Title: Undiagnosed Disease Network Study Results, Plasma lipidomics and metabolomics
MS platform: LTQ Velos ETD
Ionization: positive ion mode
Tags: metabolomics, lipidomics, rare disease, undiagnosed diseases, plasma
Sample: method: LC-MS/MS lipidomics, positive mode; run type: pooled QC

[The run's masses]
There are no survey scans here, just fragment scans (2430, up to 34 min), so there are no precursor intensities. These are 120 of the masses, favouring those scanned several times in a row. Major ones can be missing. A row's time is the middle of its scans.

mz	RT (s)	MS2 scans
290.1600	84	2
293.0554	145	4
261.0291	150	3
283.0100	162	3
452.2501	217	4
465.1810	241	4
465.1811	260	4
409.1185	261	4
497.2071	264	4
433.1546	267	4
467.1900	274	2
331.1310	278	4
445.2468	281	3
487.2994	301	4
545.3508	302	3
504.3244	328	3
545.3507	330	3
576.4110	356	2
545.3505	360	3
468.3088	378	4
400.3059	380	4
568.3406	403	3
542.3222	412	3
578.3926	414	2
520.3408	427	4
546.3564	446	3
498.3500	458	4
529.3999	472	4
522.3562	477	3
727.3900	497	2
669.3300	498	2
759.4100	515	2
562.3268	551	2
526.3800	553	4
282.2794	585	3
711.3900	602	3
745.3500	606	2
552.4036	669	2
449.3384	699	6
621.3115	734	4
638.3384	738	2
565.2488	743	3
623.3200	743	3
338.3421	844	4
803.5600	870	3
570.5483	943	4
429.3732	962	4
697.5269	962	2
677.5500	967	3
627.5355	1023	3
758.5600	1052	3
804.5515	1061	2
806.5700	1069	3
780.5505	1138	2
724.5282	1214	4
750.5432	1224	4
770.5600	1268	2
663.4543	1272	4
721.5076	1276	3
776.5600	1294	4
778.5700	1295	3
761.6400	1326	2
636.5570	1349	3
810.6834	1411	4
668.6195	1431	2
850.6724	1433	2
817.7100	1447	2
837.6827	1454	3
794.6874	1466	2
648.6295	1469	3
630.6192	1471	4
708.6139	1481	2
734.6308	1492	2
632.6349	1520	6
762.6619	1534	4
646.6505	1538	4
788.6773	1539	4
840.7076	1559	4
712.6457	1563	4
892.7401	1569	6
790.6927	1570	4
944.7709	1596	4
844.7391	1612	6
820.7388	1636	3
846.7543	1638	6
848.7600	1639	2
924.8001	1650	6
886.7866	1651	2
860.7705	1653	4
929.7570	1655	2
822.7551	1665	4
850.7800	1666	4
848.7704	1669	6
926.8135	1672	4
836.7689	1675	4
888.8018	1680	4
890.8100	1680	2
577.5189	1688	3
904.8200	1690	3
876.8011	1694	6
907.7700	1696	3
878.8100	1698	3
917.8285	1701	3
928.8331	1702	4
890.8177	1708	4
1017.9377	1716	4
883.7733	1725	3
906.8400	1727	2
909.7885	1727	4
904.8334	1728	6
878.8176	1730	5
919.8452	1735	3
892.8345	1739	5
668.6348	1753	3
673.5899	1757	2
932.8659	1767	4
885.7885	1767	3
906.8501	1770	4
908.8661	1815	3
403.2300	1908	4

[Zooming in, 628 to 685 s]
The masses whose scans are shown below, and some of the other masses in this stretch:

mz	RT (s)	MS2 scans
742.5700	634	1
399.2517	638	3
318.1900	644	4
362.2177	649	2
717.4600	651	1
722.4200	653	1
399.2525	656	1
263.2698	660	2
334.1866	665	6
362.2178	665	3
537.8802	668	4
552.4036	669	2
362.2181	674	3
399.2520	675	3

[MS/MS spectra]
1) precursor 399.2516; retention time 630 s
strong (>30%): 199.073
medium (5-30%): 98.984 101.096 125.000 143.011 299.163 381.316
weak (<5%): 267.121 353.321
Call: Level 3: C18H39O7P | [M+H]+ | Tri(butoxyethyl)phosphate or isomer | C(COCCCC)OP(=O)(OCCOCCCC)OCCOCCCC.
Peak formulas, by exact mass: 98.984: H4O4P+ | 101.096: C6H13O+ | 125.000: C2H6O4P+ | 143.011: C2H8O5P+ | 199.073: C6H16O5P+ | 299.163: C12H28O6P+

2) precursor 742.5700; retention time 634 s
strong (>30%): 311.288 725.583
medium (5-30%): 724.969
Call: Ion formula probably C38H80NO12+. This scan alone may not settle the call. Some main peaks are unassigned, so the spectrum may be mixed.

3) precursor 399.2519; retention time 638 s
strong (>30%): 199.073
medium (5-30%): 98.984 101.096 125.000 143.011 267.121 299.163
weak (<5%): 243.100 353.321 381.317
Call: C18H39O7P, [M+H]+: Tri(butoxyethyl)phosphate or an isomer (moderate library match). CCCCOCCOP(=O)(OCCOCCCC)OCCOCCCC.
Peak formulas, by exact mass: 98.984: H4O4P+ | 101.096: C6H13O+ | 125.000: C2H6O4P+ | 143.011: C2H8O5P+ | 199.073: C6H16O5P+ | 243.100: C8H20O6P+ | 299.163: C12H28O6P+

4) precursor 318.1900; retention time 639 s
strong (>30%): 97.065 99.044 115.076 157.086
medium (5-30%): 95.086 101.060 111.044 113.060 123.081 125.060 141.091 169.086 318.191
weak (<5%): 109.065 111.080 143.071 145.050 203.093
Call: C15H28NO6+; most likely C15H24O6 as [M+NH4]+. No structure assigned. (p = 0.93).
Peak formulas, by exact mass: 95.086: C7H11+ | 97.065: C6H9O+ | 99.044: C5H7O2+ | 101.060: C5H9O2+ | 109.065: C7H9O+ | 111.044: C6H7O2+ | 111.080: C7H11O+ | 113.060: C6H9O2+ | 115.076: C6H11O2+ | 123.081: C8H11O+ | 125.060: C7H9O2+ | 141.091: C8H13O2+ | 143.071: C7H11O3+ | 145.050: C6H9O4+ | 157.086: C8H13O3+ | 169.086: C9H13O3+ | 203.093: C9H15O5+ | 318.191: precursor

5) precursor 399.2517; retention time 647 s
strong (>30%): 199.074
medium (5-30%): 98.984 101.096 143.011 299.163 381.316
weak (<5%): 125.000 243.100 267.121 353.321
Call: C18H39O7P, [M+H]+: Tri(butoxyethyl)phosphate or an isomer (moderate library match). CCCCOCCOP(=O)(OCCOCCCC)OCCOCCCC.
Peak formulas, by exact mass: 98.984: H4O4P+ | 101.096: C6H13O+ | 125.000: C2H6O4P+ | 143.011: C2H8O5P+ | 199.074: C6H16O5P+ | 243.100: C8H20O6P+ | 299.163: C12H28O6P+

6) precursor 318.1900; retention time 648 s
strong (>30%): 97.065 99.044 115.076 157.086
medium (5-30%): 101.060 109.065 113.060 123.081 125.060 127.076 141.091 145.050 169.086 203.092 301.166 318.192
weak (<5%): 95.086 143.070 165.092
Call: C15H28NO6+; most likely C15H24O6 as [M+NH4]+. No structure assigned. (p = 0.93).
Peak formulas, by exact mass: 95.086: C7H11+ | 97.065: C6H9O+ | 99.044: C5H7O2+ | 101.060: C5H9O2+ | 109.065: C7H9O+ | 113.060: C6H9O2+ | 115.076: C6H11O2+ | 123.081: C8H11O+ | 125.060: C7H9O2+ | 127.076: C7H11O2+ | 141.091: C8H13O2+ | 143.070: C7H11O3+ | 145.050: C6H9O4+ | 157.086: C8H13O3+ | 165.092: C10H13O2+ | 169.086: C9H13O3+ | 203.092: C9H15O5+ | 301.166: C15H25O6+ loss of NH3 | 318.192: precursor

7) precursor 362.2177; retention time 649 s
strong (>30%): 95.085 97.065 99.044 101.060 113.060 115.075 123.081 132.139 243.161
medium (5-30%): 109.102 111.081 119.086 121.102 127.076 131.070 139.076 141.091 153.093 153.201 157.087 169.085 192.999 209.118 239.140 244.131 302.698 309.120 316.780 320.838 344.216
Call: Composition C17H32NO7+; not identified further. (p = 0.97).
Peak formulas, by exact mass: 95.085: C7H11+ | 97.065: C6H9O+ | 99.044: C5H7O2+ | 101.060: C5H9O2+ | 109.102: C8H13+ | 111.081: C7H11O+ | 113.060: C6H9O2+ | 115.075: C6H11O2+ | 119.086: C9H11+ | 121.102: C9H13+ | 123.081: C8H11O+ | 127.076: C7H11O2+ | 131.070: C6H11O3+ | 139.076: C8H11O2+ | 141.091: C8H13O2+ | 157.087: C8H13O3+ | 243.161: C16H21NO+•

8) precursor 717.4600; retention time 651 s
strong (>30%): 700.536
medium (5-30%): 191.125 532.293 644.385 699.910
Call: Ion formula probably C42H61N4O6+. This scan alone may not settle the call. Some main peaks are unassigned, so the spectrum may be mixed.

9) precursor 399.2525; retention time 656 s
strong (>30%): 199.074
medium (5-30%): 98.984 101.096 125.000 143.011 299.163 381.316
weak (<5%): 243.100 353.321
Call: Level 3: C18H39O7P | [M+H]+ | Tri(butoxyethyl)phosphate or isomer | C(CC)COCCOP(=O)(OCCOCCCC)OCCOCCCC.
Peak formulas, by exact mass: 98.984: H4O4P+ | 101.096: C6H13O+ | 125.000: C2H6O4P+ | 143.011: C2H8O5P+ | 199.074: C6H16O5P+ | 243.100: C8H20O6P+ | 299.163: C12H28O6P+

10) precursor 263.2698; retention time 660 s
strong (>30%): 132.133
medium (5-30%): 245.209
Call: Ion formula probably C14H35N2O2+. This scan alone may not settle the call. Some main peaks are unassigned, so the spectrum may be mixed.

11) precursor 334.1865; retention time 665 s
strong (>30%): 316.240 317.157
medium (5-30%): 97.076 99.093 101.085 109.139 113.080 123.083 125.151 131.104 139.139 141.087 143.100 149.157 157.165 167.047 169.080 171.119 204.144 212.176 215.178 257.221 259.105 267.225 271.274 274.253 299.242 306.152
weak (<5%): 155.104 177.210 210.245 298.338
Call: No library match. Formula: undetermined. Small ions: 99.093 C5H11N2+, 97.076 C5H9N2+.

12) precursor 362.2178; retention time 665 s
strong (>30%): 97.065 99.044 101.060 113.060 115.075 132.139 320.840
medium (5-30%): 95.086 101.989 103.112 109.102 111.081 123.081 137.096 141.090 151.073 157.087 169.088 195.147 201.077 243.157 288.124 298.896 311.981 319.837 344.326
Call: Composition C17H32NO7+; not identified further. (p = 0.97).
Peak formulas, by exact mass: 95.086: C7H11+ | 97.065: C6H9O+ | 99.044: C5H7O2+ | 101.060: C5H9O2+ | 103.112: C6H15O+ | 109.102: C8H13+ | 111.081: C7H11O+ | 113.060: C6H9O2+ | 115.075: C6H11O2+ | 123.081: C8H11O+ | 137.096: C9H13O+ | 169.088: C12H11N+•

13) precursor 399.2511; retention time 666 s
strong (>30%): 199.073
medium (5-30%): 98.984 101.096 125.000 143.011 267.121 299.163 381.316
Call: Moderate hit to Tri(butoxyethyl)phosphate, CCCCOCCOP(=O)(OCCOCCCC)OCCOCCCC; C18H39O7P as [M+H]+. The formula is firmer than the structure.
Peak formulas, by exact mass: 98.984: H4O4P+ | 101.096: C6H13O+ | 125.000: C2H6O4P+ | 143.011: C2H8O5P+ | 199.073: C6H16O5P+ | 299.163: C12H28O6P+

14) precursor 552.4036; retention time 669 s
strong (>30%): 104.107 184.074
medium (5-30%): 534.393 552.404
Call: lysophosphatidylcholine; LPC 20:0; C28H58NO7P; [M+H]+.
Peak formulas, by exact mass: 104.107: C5H14NO+ | 184.074: C5H15NO4P+ | 534.393: C28H57NO6P+ loss of H2O | 552.404: precursor

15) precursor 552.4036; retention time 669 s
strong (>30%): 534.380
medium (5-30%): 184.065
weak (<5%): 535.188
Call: Composition C28H59NO7P+; not identified further. This scan alone may not settle the call. Some main peaks are unassigned, so the spectrum may be mixed.

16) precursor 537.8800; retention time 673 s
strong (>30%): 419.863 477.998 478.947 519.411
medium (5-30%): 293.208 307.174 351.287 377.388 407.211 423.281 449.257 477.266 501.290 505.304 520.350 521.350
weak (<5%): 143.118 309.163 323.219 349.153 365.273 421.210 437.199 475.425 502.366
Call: Likely inorganic or metal-containing ion. This scan alone may not settle the call. (p = 0.78)

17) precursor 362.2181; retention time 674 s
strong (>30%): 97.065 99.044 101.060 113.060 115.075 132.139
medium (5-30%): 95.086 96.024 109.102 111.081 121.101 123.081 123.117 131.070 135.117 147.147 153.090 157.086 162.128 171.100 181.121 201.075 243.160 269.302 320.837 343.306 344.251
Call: Composition C17H32NO7+; not identified further. (p = 0.97).
Peak formulas, by exact mass: 95.086: C7H11+ | 97.065: C6H9O+ | 99.044: C5H7O2+ | 101.060: C5H9O2+ | 109.102: C8H13+ | 111.081: C7H11O+ | 113.060: C6H9O2+ | 115.075: C6H11O2+ | 121.101: C9H13+ | 123.081: C8H11O+ | 123.117: C9H15+ | 131.070: C6H11O3+ | 135.117: C10H15+ | 157.086: C8H13O3+ | 162.128: C11H16N+ | 243.160: C13H23O4+

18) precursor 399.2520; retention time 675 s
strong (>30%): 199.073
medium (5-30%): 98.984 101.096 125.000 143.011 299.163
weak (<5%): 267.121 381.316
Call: [M+H]+ of C18H39O7P. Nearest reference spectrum Tri(butoxyethyl)phosphate, CCCCOCCOP(=O)(OCCOCCCC)OCCOCCCC; the fit is partial, so an isomer is as likely.
Peak formulas, by exact mass: 98.984: H4O4P+ | 101.096: C6H13O+ | 125.000: C2H6O4P+ | 143.011: C2H8O5P+ | 199.073: C6H16O5P+ | 299.163: C12H28O6P+

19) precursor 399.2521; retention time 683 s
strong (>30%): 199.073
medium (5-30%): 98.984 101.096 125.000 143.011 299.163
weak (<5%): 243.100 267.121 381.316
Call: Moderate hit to Tri(butoxyethyl)phosphate, CCCCOCCOP(=O)(OCCOCCCC)OCCOCCCC; C18H39O7P as [M+H]+. The formula is firmer than the structure.
Peak formulas, by exact mass: 125.000: C2H6O4P+ | 143.011: C2H8O5P+ | 199.073: C6H16O5P+ | 243.100: C8H20O6P+ | 299.163: C12H28O6P+

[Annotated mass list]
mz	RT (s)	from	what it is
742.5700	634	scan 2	tentatively C38H80NO12+ (the spectrum may be mixed)
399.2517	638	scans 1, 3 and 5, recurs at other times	tentatively Tri(butoxyethyl)phosphate or an isomer, C18H39O7P [M+H]+, usually a lab contaminant (perhaps background, or a peak's tail)
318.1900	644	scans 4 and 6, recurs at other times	probably C15H24O6 [M+NH4]+ (perhaps background, or a peak's tail)
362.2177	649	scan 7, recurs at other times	C17H32NO7+ (perhaps background, or a peak's tail)
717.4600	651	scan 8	tentatively C42H61N4O6+ (the spectrum may be mixed)
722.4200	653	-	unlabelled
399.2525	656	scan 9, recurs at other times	tentatively Tri(butoxyethyl)phosphate or an isomer, C18H39O7P [M+H]+, usually a lab contaminant (perhaps background, or a peak's tail)
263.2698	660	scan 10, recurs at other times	tentatively C14H35N2O2+ (the spectrum may be mixed) (perhaps background, or a peak's tail)
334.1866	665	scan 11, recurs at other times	unlabelled (perhaps background, or a peak's tail)
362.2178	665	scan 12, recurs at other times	C17H32NO7+ (perhaps background, or a peak's tail)
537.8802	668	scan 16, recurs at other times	probably an inorganic or metal-containing ion (perhaps background, or a peak's tail)
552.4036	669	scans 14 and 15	LPC 20:0, C28H58NO7P [M+H]+
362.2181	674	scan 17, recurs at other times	C17H32NO7+ (perhaps background, or a peak's tail)
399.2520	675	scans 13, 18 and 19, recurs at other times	tentatively Tri(butoxyethyl)phosphate or an isomer, C18H39O7P [M+H]+, usually a lab contaminant (perhaps background, or a peak's tail)